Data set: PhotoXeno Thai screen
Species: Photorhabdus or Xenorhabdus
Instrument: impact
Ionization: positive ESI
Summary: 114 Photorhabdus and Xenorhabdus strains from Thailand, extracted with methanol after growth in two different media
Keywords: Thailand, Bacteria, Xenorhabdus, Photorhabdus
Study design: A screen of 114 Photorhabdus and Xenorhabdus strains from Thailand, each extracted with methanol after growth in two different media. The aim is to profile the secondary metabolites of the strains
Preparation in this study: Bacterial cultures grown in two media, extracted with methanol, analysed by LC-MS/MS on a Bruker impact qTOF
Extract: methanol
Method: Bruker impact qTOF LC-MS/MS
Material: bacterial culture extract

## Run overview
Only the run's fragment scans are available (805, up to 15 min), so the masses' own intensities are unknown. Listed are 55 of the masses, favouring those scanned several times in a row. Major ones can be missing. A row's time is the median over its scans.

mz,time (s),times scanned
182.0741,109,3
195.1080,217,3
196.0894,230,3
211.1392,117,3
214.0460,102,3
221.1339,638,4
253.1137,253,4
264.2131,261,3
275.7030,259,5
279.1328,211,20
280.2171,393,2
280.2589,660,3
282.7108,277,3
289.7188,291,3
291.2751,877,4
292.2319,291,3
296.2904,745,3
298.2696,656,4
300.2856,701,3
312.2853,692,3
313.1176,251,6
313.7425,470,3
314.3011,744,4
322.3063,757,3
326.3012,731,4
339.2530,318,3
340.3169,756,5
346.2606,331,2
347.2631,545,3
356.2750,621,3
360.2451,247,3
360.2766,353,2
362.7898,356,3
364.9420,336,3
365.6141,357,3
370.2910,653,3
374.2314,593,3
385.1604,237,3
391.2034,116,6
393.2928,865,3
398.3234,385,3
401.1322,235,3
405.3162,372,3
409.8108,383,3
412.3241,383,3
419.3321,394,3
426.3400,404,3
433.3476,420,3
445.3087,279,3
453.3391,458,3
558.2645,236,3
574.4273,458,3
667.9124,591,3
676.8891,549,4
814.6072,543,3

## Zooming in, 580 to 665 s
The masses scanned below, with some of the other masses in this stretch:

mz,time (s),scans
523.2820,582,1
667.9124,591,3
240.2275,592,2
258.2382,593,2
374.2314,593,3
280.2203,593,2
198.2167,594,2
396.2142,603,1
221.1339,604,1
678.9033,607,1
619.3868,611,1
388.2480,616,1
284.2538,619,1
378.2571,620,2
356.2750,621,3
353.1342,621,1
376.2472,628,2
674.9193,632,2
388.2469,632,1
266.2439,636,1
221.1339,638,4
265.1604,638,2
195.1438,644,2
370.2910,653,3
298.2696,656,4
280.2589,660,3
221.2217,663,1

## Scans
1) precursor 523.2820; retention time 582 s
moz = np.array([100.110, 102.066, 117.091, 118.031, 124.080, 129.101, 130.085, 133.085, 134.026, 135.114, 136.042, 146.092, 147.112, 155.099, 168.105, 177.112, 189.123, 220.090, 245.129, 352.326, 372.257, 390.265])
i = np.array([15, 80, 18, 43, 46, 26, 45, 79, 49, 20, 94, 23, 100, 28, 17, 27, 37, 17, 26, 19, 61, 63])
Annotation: Low-mass fragments fit 100.110 C6H14N+. No formula scored well. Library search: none.

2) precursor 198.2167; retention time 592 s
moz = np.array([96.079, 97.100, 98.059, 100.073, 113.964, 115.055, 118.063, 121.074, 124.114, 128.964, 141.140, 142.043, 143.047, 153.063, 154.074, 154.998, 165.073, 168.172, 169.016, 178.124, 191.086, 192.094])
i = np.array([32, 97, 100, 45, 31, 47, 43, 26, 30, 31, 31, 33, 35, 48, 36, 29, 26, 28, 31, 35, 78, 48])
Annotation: Low-mass fragments fit 168.172 C11H22N+. No formula scored well. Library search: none.

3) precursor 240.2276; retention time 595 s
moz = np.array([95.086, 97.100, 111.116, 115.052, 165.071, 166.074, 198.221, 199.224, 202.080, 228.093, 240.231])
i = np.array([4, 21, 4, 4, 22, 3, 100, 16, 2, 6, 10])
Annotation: Ion C15H30NO+, likely [M+H]+ of C15H29NO; structure open.

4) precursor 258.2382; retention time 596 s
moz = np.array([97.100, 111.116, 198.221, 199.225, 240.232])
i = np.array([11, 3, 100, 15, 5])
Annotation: Best ion formula, uncertain: C15H32NO2+. This ion alone may not settle the call.

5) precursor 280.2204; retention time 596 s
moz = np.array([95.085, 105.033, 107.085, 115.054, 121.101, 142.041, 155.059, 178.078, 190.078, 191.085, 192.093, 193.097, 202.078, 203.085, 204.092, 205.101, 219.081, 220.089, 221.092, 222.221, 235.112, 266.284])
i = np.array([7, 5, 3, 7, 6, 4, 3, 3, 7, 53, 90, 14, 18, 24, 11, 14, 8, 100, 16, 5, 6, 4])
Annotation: Best ion formula, uncertain: C15H31NNaO2+. This ion alone may not settle the call. Some main peaks are unassigned, so the spectrum may be mixed.

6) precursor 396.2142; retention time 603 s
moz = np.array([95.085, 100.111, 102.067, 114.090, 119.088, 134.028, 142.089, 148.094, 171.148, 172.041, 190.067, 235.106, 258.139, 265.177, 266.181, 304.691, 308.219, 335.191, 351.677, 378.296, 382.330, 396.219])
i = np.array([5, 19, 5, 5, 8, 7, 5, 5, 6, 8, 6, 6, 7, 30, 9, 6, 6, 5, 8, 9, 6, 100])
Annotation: Low-mass fragments fit 100.111 C6H14N+, 95.085 C7H11+. No formula scored well. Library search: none.

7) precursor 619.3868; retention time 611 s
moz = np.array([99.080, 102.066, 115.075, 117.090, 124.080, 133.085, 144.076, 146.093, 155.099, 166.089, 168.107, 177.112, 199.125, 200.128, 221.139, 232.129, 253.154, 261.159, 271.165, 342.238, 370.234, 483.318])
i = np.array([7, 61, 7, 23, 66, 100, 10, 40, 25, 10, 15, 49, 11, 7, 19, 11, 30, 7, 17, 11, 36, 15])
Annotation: Best ion formula, uncertain: C28H59O14+.

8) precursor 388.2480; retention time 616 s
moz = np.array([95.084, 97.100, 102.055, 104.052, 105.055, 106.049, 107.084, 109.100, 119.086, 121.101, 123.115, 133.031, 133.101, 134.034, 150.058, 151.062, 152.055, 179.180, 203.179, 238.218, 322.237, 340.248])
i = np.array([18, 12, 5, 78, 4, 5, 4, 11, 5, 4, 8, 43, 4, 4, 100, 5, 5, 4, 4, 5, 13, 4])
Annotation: Best ion formula, uncertain: C17H34N5O5+. This spectrum alone may not be enough to confirm it. Some main peaks are unassigned, so the spectrum may be mixed.

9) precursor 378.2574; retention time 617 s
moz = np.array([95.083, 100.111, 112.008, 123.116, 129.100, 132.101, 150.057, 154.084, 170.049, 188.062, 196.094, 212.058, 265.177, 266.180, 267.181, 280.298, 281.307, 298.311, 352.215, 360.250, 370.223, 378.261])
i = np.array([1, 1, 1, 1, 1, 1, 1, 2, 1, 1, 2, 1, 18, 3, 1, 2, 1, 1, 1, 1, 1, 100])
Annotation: Ion C20H37NNaO4+, likely [M+Na]+ of C20H37NO4; structure open. This ion alone may not settle the call.

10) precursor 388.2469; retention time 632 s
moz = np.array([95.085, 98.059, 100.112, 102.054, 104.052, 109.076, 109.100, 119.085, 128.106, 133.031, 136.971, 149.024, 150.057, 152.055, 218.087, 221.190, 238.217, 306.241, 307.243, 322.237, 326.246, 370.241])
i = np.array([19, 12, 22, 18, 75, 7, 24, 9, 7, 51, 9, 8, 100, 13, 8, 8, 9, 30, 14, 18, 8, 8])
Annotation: Low-mass fragments fit 109.076 C6H9N2+, 102.054 C4H8NO2+, 100.112 C6H14N+. Ranked ion formulas (unconfirmed): C20H38NO4S+ 0.24. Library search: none. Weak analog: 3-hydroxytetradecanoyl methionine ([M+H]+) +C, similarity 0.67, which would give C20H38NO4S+.

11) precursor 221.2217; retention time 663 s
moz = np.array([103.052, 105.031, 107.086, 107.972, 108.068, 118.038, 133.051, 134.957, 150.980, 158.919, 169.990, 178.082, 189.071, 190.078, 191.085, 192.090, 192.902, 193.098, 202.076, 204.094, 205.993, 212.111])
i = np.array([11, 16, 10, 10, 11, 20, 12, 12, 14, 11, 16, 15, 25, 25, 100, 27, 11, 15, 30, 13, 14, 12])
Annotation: No formula scored well. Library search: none.

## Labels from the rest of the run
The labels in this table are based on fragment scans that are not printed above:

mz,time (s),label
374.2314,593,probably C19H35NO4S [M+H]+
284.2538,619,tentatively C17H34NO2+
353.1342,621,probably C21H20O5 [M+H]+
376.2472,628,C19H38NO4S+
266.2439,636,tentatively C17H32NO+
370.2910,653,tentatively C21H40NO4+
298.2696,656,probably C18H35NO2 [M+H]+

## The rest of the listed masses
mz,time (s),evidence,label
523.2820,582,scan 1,unknown
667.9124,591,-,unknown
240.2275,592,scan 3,probably C15H29NO [M+H]+
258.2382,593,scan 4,tentatively C15H32NO2+
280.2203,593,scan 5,tentatively C15H31NNaO2+ (the spectrum may be mixed)
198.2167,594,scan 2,unknown
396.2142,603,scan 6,unknown
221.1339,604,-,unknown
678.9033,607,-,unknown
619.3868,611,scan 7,tentatively C28H59O14+
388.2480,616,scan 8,tentatively C17H34N5O5+ (the spectrum may be mixed)
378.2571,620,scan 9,probably C20H37NO4 [M+Na]+
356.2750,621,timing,probably [M+H]+ of the molecule that gives 378.2571 (C20H37NO4)
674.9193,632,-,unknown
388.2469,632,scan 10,unknown
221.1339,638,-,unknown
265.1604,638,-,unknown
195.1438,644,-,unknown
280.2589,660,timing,probably [M+H-H2O]+ of the molecule that gives 298.2696 (C18H35NO2)
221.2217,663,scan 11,unknown

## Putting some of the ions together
- At 620 s, 2 masses probably come from one molecule, C20H37NO4: 378.2571 [M+Na]+ and 356.2750 [M+H]+.
- At 656 s, 2 masses probably come from one molecule, C18H35NO2: 298.2696 [M+H]+ and 280.2589 [M+H-H2O]+.